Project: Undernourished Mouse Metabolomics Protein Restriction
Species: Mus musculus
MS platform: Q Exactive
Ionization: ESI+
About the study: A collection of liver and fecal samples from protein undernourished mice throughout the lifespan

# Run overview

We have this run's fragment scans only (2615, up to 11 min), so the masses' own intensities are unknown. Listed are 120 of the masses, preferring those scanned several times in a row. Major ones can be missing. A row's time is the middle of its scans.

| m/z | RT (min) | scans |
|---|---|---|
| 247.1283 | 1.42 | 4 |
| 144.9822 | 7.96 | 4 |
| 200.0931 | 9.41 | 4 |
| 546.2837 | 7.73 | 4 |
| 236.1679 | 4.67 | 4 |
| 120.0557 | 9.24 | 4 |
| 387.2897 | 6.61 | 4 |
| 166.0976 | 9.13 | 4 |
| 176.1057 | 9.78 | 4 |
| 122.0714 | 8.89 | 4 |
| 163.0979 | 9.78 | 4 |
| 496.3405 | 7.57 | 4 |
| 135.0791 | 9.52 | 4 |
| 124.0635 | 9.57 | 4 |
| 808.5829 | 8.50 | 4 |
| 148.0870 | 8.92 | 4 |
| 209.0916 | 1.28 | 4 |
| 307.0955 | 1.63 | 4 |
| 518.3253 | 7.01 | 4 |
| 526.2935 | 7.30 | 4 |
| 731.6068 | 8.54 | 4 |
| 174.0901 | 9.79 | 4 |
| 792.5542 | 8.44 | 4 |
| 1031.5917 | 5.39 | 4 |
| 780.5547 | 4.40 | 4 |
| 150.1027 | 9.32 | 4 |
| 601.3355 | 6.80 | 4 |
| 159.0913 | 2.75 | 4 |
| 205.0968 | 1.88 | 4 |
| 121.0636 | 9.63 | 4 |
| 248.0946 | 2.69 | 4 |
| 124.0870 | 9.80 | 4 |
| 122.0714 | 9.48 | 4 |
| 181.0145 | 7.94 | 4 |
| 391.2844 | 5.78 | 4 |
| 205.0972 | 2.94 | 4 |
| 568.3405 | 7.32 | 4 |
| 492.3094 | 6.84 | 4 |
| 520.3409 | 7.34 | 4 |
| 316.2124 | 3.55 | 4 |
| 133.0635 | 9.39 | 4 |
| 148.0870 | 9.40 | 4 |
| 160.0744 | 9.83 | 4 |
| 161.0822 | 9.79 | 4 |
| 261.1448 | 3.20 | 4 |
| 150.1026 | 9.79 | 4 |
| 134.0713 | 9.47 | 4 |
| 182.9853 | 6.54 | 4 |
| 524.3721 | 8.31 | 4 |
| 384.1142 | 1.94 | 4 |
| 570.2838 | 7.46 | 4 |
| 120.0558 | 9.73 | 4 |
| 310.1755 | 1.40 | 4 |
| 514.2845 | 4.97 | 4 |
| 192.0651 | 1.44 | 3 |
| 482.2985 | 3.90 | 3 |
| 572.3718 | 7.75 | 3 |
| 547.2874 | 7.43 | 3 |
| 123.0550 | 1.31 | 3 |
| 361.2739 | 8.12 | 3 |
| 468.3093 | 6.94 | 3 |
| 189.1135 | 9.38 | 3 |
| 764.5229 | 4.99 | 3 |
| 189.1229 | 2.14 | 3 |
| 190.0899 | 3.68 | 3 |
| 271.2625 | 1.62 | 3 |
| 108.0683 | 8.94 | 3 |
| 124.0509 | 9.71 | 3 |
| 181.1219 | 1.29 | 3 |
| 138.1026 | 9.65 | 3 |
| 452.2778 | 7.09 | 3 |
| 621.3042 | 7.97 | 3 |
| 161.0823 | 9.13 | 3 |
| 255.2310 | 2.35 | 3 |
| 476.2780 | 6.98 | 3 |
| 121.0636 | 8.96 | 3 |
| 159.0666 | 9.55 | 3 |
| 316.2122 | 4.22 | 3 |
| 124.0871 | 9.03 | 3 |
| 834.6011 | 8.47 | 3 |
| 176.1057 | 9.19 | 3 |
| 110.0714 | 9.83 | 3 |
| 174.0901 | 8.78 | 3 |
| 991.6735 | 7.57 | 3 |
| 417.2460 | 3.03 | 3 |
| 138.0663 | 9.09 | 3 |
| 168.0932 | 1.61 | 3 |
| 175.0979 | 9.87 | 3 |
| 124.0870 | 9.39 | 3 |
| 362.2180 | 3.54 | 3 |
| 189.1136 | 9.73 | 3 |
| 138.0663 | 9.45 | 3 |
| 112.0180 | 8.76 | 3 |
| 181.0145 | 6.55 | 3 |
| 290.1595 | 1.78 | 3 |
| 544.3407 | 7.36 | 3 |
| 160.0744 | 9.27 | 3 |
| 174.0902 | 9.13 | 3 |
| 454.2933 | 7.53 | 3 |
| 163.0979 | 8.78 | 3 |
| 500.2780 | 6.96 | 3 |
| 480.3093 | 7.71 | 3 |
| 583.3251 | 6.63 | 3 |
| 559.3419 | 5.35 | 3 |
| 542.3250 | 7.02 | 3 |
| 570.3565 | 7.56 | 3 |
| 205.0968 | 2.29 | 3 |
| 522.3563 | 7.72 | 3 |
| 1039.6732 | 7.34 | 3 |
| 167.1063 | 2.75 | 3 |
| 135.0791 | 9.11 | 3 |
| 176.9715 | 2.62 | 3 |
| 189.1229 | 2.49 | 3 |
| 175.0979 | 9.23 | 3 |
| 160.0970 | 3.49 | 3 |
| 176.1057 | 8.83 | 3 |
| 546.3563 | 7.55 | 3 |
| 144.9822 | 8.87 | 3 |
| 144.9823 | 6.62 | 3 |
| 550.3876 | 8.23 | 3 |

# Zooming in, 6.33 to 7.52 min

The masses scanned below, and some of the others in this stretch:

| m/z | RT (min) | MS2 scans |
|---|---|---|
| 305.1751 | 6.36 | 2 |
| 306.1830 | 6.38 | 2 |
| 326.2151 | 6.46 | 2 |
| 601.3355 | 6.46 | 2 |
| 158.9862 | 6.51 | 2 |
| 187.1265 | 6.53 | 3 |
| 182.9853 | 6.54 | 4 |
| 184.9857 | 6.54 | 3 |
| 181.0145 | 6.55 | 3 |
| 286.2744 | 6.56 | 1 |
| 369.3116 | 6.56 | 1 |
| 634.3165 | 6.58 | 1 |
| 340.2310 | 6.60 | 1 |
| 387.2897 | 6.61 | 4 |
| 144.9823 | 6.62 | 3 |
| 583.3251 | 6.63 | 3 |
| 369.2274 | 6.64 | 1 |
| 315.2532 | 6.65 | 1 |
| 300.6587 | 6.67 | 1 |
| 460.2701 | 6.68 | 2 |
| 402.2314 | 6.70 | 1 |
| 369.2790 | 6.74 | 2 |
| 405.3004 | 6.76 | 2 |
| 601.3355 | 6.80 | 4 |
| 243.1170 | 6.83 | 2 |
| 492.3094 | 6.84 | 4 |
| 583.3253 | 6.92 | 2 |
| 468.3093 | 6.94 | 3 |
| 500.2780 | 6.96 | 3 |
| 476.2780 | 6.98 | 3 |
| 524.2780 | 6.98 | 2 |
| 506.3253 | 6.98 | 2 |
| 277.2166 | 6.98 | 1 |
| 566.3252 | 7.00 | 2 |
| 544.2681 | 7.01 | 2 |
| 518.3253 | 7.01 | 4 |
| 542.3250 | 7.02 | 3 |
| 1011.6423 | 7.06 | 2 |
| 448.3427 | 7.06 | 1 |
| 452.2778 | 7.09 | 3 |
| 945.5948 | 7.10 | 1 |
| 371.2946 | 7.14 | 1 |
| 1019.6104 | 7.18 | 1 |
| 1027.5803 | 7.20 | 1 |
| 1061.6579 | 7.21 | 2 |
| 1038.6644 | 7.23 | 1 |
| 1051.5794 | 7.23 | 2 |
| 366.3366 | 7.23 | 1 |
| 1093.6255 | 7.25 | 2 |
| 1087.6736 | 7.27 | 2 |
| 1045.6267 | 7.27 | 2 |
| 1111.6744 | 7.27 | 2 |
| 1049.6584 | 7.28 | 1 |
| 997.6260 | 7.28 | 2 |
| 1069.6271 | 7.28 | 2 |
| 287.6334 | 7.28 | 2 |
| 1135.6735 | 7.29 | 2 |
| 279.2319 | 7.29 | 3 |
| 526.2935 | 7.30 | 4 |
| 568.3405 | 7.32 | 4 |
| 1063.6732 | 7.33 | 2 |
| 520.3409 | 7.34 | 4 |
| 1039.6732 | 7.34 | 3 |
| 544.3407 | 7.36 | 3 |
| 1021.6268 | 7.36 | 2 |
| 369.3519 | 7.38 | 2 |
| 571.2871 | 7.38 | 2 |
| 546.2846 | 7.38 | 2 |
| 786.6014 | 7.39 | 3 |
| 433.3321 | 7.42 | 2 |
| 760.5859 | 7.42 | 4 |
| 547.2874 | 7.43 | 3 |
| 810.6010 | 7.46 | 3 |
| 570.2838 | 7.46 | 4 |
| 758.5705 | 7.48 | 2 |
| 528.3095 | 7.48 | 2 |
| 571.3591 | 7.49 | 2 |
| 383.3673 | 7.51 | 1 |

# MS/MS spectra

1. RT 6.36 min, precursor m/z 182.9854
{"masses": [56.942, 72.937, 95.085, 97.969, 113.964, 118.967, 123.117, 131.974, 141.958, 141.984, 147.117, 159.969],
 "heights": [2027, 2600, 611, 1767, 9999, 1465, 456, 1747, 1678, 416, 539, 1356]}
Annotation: Likely inorganic or metal-containing ion.

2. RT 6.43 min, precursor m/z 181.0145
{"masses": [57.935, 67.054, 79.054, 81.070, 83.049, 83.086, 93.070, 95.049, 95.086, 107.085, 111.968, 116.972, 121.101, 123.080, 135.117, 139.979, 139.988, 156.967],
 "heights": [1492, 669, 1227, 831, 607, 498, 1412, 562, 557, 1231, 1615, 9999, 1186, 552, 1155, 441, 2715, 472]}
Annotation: Likely inorganic or metal-containing ion.

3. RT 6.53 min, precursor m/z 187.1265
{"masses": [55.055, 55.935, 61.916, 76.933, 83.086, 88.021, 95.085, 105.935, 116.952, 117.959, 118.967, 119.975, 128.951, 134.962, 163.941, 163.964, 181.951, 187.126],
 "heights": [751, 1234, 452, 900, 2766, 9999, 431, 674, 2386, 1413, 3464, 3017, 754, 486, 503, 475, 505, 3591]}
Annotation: Tentatively 3-cyclohexyl-1,1-dimethylthiourea, CN(C)C(=S)NC1CCCCC1 (C9H18N2S, [M+H]+).
Fragment ions:
55.055 = C4H7+
83.086 = C6H11+
88.021 = C3H6NS+
95.085 = C7H11+
187.126 = precursor
Candidates for C9H18N2S [M+H]+, with the chance of each:
3-cyclohexyl-1,1-dimethylthiourea, CN(C)C(=S)NC1CCCCC1: 64%
not listed: 36%

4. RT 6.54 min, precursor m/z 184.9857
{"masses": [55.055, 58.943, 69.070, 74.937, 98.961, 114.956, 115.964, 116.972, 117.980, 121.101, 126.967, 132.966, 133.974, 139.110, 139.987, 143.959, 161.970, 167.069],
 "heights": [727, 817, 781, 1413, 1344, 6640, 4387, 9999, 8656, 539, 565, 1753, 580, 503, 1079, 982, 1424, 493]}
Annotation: Likely inorganic or metal-containing ion.

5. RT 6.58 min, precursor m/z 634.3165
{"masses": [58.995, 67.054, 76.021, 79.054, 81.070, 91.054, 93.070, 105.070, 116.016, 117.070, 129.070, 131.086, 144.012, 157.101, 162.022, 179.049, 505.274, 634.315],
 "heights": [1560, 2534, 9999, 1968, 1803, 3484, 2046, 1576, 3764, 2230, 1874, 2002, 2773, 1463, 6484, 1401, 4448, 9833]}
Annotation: Ion C32H48N3O8S+, likely [M+H]+ of C32H47N3O8S; structure open. Likely class: Carboxylic acids and derivatives.
Fragment ions:
58.995 = C2H3S+
67.054 = C5H7+
76.021 = C2H6NS+
79.054 = C6H7+
81.070 = C6H9+
91.054 = C7H7+
93.070 = C7H9+
105.070 = C8H9+
116.016 = C4H6NOS+
117.070 = C9H9+
129.070 = C10H9+
131.086 = C10H11+
144.012 = C5H6NO2S+
157.101 = C12H13+
162.022 = C5H8NO3S+
505.274 = C27H41N2O5S+
634.315 = precursor
Candidates for C32H47N3O8S [M+H]+, with the chance of each:
CCCCCCC(CCC=CC=CC=CC=CC=CC=CC(=O)O)NC(CCC(=O)NC(CS)C(=O)NCC(=O)O)C(=O)O: 7%
CCCCCCCCCC=CC=CC=C(C=CC=CC=CC(=O)O)NC(CCC(=O)NC(CS)C(=O)NCC(=O)O)C(=O)O: 6%
CCCCCCC(CCC=CC=CC=CC=CC=CC=CC(=O)O)N(CC(=O)O)C(=O)C(CS)NC(=O)CCC(N)C(=O)O: 5%
CCCCCCCCCC=CC=CC=C(C=CC=CC=CC(=O)O)N(CC(=O)O)C(=O)C(CS)NC(=O)CCC(N)C(=O)O: 3%
not listed: 79%

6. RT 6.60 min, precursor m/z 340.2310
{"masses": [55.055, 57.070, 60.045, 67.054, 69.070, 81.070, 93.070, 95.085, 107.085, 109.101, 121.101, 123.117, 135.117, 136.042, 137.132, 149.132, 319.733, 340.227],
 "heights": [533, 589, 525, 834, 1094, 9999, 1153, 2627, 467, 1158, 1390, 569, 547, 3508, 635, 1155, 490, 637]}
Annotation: [M+H]+ of C19H33NO2S, probably S-[(2E,6E)-farnesyl]-cysteine methyl ester, COC(=O)C(N)CSCC=C(C)CCC=C(C)CCC=C(C)C. Likely class: Prenol lipids.
Fragment ions:
55.055 = C4H7+ (*C=C(C)C)
57.070 = C4H9+ (*C=C(C)C)
60.045 = C2H6NO+
67.054 = C5H7+
69.070 = C5H9+ (*CC=C(C)C)
81.070 = C6H9+
93.070 = C7H9+
95.085 = C7H11+
107.085 = C8H11+
109.101 = C8H13+
121.101 = C9H13+
123.117 = C9H15+ (*C=C(C)CCC=C(C)C)
135.117 = C10H15+
136.042 = C4H10NO2S+ (*SCC(N)C(=O)OC)
137.132 = C10H17+ (*CC=C(C)CCC=C(C)C)
149.132 = C11H17+
340.227 = precursor
Candidates for C19H33NO2S [M+H]+, with the chance of each:
S-[(2E,6E)-farnesyl]-cysteine methyl ester, COC(=O)C(N)CSCC=C(C)CCC=C(C)CCC=C(C)C: 76%
not listed: 24%

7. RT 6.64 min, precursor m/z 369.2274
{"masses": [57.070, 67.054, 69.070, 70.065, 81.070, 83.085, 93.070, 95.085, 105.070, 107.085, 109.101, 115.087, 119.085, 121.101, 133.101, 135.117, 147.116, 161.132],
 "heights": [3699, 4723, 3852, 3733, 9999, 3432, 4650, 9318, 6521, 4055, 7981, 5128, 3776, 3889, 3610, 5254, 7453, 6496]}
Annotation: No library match. No formula scored well. Fragments with one fitting formula: 161.132 C12H17+, 147.116 C11H15+, 135.117 C10H15+, 133.101 C10H13+, 121.101 C9H13+, 119.085 C9H11+, 115.087 C5H11N2O+, 109.101 C8H13+, 107.085 C8H11+, 105.070 C8H9+, 95.085 C7H11+, 93.070 C7H9+, 83.085 C6H11+, 81.070 C6H9+, 70.065 C4H8N+, 69.070 C5H9+, 67.054 C5H7+, 57.070 C4H9+. Often a marker: 70.065 (proline immonium); isomers are possible.

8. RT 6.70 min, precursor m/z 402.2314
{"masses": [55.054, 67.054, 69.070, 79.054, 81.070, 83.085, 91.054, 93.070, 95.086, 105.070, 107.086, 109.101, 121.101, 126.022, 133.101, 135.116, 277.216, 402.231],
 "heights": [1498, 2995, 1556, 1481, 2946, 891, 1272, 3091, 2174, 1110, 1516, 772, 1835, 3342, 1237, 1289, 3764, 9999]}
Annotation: Tentatively the lipid FA 18:3;O amide of taurine (C20H35NO5S, [M+H]+).
Fragment ions:
55.054 = C4H7+
67.054 = C5H7+
69.070 = C5H9+
79.054 = C6H7+
81.070 = C6H9+
83.085 = C6H11+
91.054 = C7H7+
93.070 = C7H9+
95.086 = C7H11+
105.070 = C8H9+
107.086 = C8H11+
109.101 = C8H13+
121.101 = C9H13+
126.022 = C2H8NO3S+
133.101 = C10H13+
135.116 = C10H15+
277.216 = C18H29O2+
402.231 = precursor

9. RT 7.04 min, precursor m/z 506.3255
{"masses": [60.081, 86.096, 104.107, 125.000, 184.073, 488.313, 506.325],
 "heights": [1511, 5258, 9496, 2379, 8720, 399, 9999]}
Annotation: Lipid: LPC 17:2 (C25H48NO7P, [M+H]+).
Fragment ions:
60.081 = C3H10N+
86.096 = C5H12N+
104.107 = C5H14NO+
125.000 = C2H6O4P+
184.073 = C5H15NO4P+
488.313 = C25H47NO6P+
506.325 = precursor

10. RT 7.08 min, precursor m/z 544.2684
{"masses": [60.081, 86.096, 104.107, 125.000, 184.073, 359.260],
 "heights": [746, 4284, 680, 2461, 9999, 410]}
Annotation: Tentatively the lipid LPS 20:5 (C26H42NO9P, [M+H]+). A better scan would help confirm this.
Fragment ions:
60.081 = C3H10N+
86.096 = C5H12N+
104.107 = C5H14NO+
125.000 = C2H6O4P+
184.073 = C5H15NO4P+

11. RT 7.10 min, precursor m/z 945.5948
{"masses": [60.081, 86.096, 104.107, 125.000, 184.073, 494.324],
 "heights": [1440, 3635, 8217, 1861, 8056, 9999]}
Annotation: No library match. No formula scored well. Fragments with one fitting formula: 104.107 C5H14NO+, 86.096 C5H12N+, 60.081 C3H10N+. Often a marker: 104.107 (choline); isomers are possible.

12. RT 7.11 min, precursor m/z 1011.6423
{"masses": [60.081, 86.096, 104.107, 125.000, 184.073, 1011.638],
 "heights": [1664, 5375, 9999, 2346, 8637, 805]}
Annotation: Appears at about the same time as scan 9, and the two masses fit one molecule, C25H48NO7P, as [M+H]+ there and [2M+H]+ here. Tentatively the lipid LPC 17:2 (C25H48NO7P, [2M+H]+). This ion alone may not settle the call.
Fragment ions:
60.081 = C3H10N+
86.096 = C5H12N+
104.107 = C5H14NO+
125.000 = C2H6O4P+
184.073 = C5H15NO4P+
1011.638 = precursor

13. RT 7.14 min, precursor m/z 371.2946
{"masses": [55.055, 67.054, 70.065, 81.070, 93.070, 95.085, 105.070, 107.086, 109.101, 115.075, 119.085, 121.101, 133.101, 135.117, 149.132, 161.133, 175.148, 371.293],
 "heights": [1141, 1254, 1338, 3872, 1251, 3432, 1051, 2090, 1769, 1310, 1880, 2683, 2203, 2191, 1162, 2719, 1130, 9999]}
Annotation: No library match. No formula scored well. Fragments with one fitting formula: 161.133 C12H17+, 149.132 C11H17+, 135.117 C10H15+, 133.101 C10H13+, 121.101 C9H13+, 119.085 C9H11+, 115.075 C6H11O2+, 109.101 C8H13+, 107.086 C8H11+, 105.070 C8H9+, 95.085 C7H11+, 93.070 C7H9+, 81.070 C6H9+, 70.065 C4H8N+, 67.054 C5H7+, 55.055 C4H7+. Often a marker: 70.065 (proline immonium); isomers are possible.

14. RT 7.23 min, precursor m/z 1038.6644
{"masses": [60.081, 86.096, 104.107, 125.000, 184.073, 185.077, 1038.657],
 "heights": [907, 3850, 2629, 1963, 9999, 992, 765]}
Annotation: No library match. No formula scored well. Fragments with one fitting formula: 104.107 C5H14NO+, 86.096 C5H12N+, 60.081 C3H10N+. Often a marker: 104.107 (choline); isomers are possible.

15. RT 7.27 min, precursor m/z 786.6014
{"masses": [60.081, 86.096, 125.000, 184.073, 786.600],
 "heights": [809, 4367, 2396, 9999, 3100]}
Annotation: [M+H]+ of PC 36:2, C44H84NO8P (rule-based lipid annotation). Sum composition; the individual chains are not resolved.
Fragment ions:
60.081 = C3H10N+
86.096 = C5H12N+
125.000 = C2H6O4P+
184.073 = C5H15NO4P+
786.600 = precursor

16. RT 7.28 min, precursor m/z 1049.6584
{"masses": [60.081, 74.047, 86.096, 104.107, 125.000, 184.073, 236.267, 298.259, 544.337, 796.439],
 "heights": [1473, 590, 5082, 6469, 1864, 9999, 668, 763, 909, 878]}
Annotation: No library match. No formula scored well. Fragments with one fitting formula: 104.107 C5H14NO+, 86.096 C5H12N+, 60.081 C3H10N+. Often a marker: 104.107 (choline); isomers are possible.

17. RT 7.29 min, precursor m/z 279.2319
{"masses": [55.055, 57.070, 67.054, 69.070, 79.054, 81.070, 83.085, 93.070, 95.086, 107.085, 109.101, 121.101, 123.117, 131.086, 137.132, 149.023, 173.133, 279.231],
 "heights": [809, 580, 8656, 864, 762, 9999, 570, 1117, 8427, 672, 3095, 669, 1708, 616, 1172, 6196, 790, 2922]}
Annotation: Ion formula C18H31O2+; adduct and structure open. Likely class: Fatty Acyls.
Fragment ions:
55.055 = C4H7+
57.070 = C4H9+
67.054 = C5H7+
69.070 = C5H9+
79.054 = C6H7+
81.070 = C6H9+
83.085 = C6H11+
93.070 = C7H9+
95.086 = C7H11+
107.085 = C8H11+
109.101 = C8H13+
121.101 = C9H13+
123.117 = C9H15+
131.086 = C10H11+
137.132 = C10H17+
279.231 = precursor

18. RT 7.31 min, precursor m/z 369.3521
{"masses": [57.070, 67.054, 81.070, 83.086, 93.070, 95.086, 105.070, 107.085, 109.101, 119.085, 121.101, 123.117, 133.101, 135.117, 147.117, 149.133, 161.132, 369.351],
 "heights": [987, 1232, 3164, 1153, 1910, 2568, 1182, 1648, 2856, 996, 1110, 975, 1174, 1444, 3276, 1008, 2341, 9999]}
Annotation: Ion formula C27H45+; adduct and structure open. Likely class: Steroids and steroid derivatives.
Fragment ions:
57.070 = C4H9+
67.054 = C5H7+
81.070 = C6H9+
83.086 = C6H11+
93.070 = C7H9+
95.086 = C7H11+
105.070 = C8H9+
107.085 = C8H11+
109.101 = C8H13+
119.085 = C9H11+
121.101 = C9H13+
123.117 = C9H15+
133.101 = C10H13+
135.117 = C10H15+
147.117 = C11H15+
149.133 = C11H17+
161.132 = C12H17+
369.351 = precursor

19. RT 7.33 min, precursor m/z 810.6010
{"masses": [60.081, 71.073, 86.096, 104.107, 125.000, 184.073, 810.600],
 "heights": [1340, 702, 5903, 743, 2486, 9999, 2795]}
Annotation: Level 3: PC 38:4 | C46H84NO8P | [M+H]+. Only the total of carbons and double bonds is known.
Fragment ions:
60.081 = C3H10N+
86.096 = C5H12N+
104.107 = C5H14NO+
125.000 = C2H6O4P+
184.073 = C5H15NO4P+
810.600 = precursor

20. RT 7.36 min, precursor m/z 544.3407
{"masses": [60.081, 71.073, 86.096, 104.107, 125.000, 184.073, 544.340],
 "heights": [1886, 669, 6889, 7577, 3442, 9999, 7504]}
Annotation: Level 3: LPC 20:4 | C28H50NO7P | [M+H]+.
Fragment ions:
60.081 = C3H10N+
86.096 = C5H12N+
104.107 = C5H14NO+
125.000 = C2H6O4P+
184.073 = C5H15NO4P+
544.340 = precursor

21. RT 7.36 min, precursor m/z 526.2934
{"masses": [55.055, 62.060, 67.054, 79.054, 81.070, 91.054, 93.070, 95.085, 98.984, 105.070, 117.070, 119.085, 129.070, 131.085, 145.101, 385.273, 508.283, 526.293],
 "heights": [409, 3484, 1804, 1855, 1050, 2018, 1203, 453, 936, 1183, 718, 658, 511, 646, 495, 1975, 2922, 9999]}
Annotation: LPE 22:6, C27H44NO7P, [M+H]+; lysophosphatidylethanolamine by its class-specific fragments.
Fragment ions:
55.055 = C4H7+
62.060 = C2H8NO+
67.054 = C5H7+
79.054 = C6H7+
81.070 = C6H9+
91.054 = C7H7+
93.070 = C7H9+
95.085 = C7H11+
98.984 = H4O4P+
105.070 = C8H9+
117.070 = C9H9+
119.085 = C9H11+
129.070 = C10H9+
131.085 = C10H11+
145.101 = C11H13+
385.273 = C25H37O3+
508.283 = C27H43NO6P+
526.293 = precursor

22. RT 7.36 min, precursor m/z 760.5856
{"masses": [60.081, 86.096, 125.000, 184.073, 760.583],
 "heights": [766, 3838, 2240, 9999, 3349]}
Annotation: phosphatidylcholine; PC 34:1; C42H82NO8P; [M+H]+.
Fragment ions:
60.081 = C3H10N+
86.096 = C5H12N+
125.000 = C2H6O4P+
184.073 = C5H15NO4P+
760.583 = precursor

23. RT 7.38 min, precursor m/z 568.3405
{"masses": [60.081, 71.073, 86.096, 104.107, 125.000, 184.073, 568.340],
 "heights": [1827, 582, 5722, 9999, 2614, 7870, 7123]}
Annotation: Level 3: LPC 22:6 | C30H50NO7P | [M+H]+.
Fragment ions:
60.081 = C3H10N+
86.096 = C5H12N+
104.107 = C5H14NO+
125.000 = C2H6O4P+
184.073 = C5H15NO4P+
568.340 = precursor

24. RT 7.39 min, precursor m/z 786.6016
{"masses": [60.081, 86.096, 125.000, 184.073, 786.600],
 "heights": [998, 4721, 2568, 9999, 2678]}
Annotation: Lipid: PC 36:2 (C44H84NO8P, [M+H]+). Sum composition; the individual chains are not resolved.
Fragment ions:
60.081 = C3H10N+
86.096 = C5H12N+
125.000 = C2H6O4P+
184.073 = C5H15NO4P+
786.600 = precursor

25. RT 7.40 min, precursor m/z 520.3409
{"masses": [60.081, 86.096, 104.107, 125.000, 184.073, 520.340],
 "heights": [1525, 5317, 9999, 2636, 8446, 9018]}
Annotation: Lipid: LPC 18:2 (C26H50NO7P, [M+H]+).
Fragment ions:
60.081 = C3H10N+
86.096 = C5H12N+
104.107 = C5H14NO+
125.000 = C2H6O4P+
184.073 = C5H15NO4P+
520.340 = precursor

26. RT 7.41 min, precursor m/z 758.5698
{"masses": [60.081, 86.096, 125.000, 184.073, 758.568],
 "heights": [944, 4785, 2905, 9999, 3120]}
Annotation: Level 3: PC 34:2 | C42H80NO8P | [M+H]+. Only the total of carbons and double bonds is known.
Fragment ions:
60.081 = C3H10N+
86.096 = C5H12N+
125.000 = C2H6O4P+
184.073 = C5H15NO4P+
758.568 = precursor

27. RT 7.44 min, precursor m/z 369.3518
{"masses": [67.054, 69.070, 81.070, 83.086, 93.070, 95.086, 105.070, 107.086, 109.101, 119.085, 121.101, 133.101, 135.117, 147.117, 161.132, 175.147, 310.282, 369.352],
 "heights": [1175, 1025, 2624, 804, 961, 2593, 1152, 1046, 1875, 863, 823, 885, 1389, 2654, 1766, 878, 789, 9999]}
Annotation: Ion formula C27H45+; adduct and structure open. Likely class: Steroids and steroid derivatives.
Fragment ions:
67.054 = C5H7+
69.070 = C5H9+
81.070 = C6H9+
83.086 = C6H11+
93.070 = C7H9+
95.086 = C7H11+
105.070 = C8H9+
107.086 = C8H11+
109.101 = C8H13+
119.085 = C9H11+
121.101 = C9H13+
133.101 = C10H13+
135.117 = C10H15+
147.117 = C11H15+
161.132 = C12H17+
175.147 = C13H19+
369.352 = precursor

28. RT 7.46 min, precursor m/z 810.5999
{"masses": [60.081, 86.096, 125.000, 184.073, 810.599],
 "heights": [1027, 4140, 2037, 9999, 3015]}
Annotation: Lipid: PC 38:4 (C46H84NO8P, [M+H]+). Sum composition; the individual chains are not resolved.
Fragment ions:
60.081 = C3H10N+
86.096 = C5H12N+
125.000 = C2H6O4P+
184.073 = C5H15NO4P+
810.599 = precursor

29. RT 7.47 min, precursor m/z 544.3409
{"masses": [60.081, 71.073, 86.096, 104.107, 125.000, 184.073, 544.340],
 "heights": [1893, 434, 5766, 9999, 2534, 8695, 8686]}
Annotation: Fragments are those of a lysophosphatidylcholine. Mass fits LPC 20:4, C28H50NO7P, as [M+H]+. Double-bond position and branching are not determined.
Fragment ions:
60.081 = C3H10N+
86.096 = C5H12N+
104.107 = C5H14NO+
125.000 = C2H6O4P+
184.073 = C5H15NO4P+
544.340 = precursor

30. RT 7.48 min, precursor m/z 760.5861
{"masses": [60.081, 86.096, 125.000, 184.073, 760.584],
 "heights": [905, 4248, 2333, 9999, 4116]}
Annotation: Level 3: PC 34:1 | C42H82NO8P | [M+H]+. Sum composition; the individual chains are not resolved.
Fragment ions:
60.081 = C3H10N+
86.096 = C5H12N+
125.000 = C2H6O4P+
184.073 = C5H15NO4P+
760.584 = precursor

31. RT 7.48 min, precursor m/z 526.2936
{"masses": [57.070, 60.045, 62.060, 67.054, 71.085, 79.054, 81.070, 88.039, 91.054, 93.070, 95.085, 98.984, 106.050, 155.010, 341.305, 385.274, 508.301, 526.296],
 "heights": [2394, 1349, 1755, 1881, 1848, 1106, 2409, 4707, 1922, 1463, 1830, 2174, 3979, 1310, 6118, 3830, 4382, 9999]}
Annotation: LPE 22:6, C27H44NO7P, [M+H]+; lysophosphatidylethanolamine by its class-specific fragments. Double-bond position and branching are not determined.
Fragment ions:
57.070 = C4H9+
60.045 = C2H6NO+
62.060 = C2H8NO+
67.054 = C5H7+
71.085 = C5H11+
79.054 = C6H7+
81.070 = C6H9+
88.039 = C3H6NO2+
91.054 = C7H7+
93.070 = C7H9+
95.085 = C7H11+
98.984 = H4O4P+
106.050 = C3H8NO3+
155.010 = C3H8O5P+
341.305 = C21H41O3+
385.274 = C25H37O3+
526.296 = precursor

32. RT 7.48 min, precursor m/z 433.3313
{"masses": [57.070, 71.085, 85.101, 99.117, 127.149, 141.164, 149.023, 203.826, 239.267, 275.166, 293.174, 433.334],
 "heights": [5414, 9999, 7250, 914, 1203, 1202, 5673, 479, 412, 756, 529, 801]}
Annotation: Ion formula C27H45O4+; adduct and structure open. Likely class: Benzene and substituted derivatives.
Fragment ions:
57.070 = C4H9+
71.085 = C5H11+
85.101 = C6H13+
99.117 = C7H15+
127.149 = C9H19+
141.164 = C10H21+
149.023 = C8H5O3+
293.174 = C17H25O4+
433.334 = precursor

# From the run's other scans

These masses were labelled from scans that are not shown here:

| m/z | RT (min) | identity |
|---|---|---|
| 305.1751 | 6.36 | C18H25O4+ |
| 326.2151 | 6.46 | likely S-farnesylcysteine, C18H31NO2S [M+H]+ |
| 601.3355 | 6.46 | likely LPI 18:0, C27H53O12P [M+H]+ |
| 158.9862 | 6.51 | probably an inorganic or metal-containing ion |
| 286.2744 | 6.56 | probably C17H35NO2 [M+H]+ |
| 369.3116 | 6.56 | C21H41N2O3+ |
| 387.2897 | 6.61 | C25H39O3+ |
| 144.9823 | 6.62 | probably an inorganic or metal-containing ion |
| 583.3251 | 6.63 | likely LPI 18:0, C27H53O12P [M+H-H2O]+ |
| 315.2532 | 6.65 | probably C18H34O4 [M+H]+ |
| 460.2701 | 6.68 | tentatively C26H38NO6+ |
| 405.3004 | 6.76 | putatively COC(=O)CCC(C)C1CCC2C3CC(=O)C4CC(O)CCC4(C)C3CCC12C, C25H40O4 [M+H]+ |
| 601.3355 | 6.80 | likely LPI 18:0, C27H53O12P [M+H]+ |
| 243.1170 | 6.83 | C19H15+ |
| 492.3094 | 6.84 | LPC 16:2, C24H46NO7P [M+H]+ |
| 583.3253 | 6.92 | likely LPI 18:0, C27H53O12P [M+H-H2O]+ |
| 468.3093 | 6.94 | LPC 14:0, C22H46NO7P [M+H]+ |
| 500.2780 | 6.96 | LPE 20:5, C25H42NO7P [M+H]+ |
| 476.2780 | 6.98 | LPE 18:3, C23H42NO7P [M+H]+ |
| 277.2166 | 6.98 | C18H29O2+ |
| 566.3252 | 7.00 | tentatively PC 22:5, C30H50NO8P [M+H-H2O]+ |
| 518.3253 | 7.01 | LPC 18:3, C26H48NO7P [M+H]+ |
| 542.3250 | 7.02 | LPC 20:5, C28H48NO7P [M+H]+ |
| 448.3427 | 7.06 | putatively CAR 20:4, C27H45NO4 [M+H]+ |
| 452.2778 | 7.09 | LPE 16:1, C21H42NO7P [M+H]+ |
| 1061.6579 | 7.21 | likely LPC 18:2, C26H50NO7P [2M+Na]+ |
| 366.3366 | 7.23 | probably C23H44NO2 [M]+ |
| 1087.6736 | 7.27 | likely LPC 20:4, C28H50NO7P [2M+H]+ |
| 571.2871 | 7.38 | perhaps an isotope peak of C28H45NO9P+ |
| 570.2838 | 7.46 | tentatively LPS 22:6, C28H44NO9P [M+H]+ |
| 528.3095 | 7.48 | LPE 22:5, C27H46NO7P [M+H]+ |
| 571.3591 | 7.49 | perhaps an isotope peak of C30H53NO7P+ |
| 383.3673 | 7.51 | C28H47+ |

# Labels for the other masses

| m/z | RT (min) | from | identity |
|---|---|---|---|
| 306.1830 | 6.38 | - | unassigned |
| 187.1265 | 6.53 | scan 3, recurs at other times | tentatively 3-cyclohexyl-1,1-dimethylthiourea, C9H18N2S [M+H]+ (perhaps background, or a peak's tail) |
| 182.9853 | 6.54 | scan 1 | probably an inorganic or metal-containing ion |
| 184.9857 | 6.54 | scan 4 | probably an inorganic or metal-containing ion |
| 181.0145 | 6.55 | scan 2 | probably an inorganic or metal-containing ion |
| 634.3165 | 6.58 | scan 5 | probably C32H47N3O8S [M+H]+ |
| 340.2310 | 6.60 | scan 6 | likely S-[(2E,6E)-farnesyl]-cysteine methyl ester, C19H33NO2S [M+H]+ |
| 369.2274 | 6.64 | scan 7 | unassigned |
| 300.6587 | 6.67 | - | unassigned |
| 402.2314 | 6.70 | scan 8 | tentatively FA 18:3;O amide of taurine, C20H35NO5S [M+H]+ |
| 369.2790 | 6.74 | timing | probably [M+H-2H2O]+ of the molecule that gives 405.3004 (C25H40O4) |
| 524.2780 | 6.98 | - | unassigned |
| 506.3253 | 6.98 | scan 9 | LPC 17:2, C25H48NO7P [M+H]+ |
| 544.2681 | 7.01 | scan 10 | tentatively LPS 20:5, C26H42NO9P [M+H]+ |
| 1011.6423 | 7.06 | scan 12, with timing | probably [2M+H]+ of the molecule that gives 506.3253 (LPC 17:2) |
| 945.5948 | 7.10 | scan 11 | unassigned |
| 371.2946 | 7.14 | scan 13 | unassigned |
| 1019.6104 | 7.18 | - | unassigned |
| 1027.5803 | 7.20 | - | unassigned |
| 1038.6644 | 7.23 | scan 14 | unassigned |
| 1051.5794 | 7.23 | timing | probably [2M+H]+ of the molecule that gives 526.2935 (LPE 22:6) |
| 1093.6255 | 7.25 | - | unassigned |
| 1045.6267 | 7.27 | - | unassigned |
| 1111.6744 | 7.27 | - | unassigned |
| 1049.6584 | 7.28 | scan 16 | unassigned |
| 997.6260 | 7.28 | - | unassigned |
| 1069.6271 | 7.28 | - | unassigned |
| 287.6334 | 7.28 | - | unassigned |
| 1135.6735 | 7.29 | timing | probably [2M+H]+ of the molecule that gives 568.3405 (LPC 22:6) |
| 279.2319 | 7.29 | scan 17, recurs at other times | C18H31O2+ (perhaps background, or a peak's tail) |
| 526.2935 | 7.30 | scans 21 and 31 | LPE 22:6, C27H44NO7P [M+H]+ |
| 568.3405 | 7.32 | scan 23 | LPC 22:6, C30H50NO7P [M+H]+ |
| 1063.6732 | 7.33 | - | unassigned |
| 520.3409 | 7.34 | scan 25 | LPC 18:2, C26H50NO7P [M+H]+ |
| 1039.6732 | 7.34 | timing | probably [2M+H]+ of the molecule that gives 520.3409 (LPC 18:2) |
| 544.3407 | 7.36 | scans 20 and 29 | LPC 20:4, C28H50NO7P [M+H]+ |
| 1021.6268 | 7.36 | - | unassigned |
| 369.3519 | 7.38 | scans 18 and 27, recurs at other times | C27H45+ (perhaps background, or a peak's tail) |
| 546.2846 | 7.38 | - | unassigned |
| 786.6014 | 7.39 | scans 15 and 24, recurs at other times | PC 36:2, C44H84NO8P [M+H]+ (perhaps background, or a peak's tail) |
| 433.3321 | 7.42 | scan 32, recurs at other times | C27H45O4+ (perhaps background, or a peak's tail) |
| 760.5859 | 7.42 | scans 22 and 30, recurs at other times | PC 34:1, C42H82NO8P [M+H]+ (perhaps background, or a peak's tail) |
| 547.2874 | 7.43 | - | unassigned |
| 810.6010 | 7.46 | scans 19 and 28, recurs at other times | PC 38:4, C46H84NO8P [M+H]+ (perhaps background, or a peak's tail) |
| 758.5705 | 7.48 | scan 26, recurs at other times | PC 34:2, C42H80NO8P [M+H]+ (perhaps background, or a peak's tail) |

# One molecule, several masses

- At 6.76 min, 2 masses probably come from one molecule, putatively COC(=O)CCC(C)C1CCC2C3CC(=O)C4CC(O)CCC4(C)C3CCC12C (C25H40O4): 405.3004 [M+H]+ and 369.2790 [M+H-2H2O]+.
- At 6.98 min, 2 masses probably come from one molecule, LPC 17:2 (C25H48NO7P): 506.3253 [M+H]+ and 1011.6423 [2M+H]+.
- At 7.30 min, 2 masses probably come from one molecule, LPE 22:6 (C27H44NO7P): 526.2935 [M+H]+ and 1051.5794 [2M+H]+.
- At 7.32 min, 2 masses probably come from one molecule, LPC 22:6 (C30H50NO7P): 568.3405 [M+H]+ and 1135.6735 [2M+H]+.
- At 7.34 min, 2 masses probably come from one molecule, LPC 18:2 (C26H50NO7P): 520.3409 [M+H]+ and 1039.6732 [2M+H]+.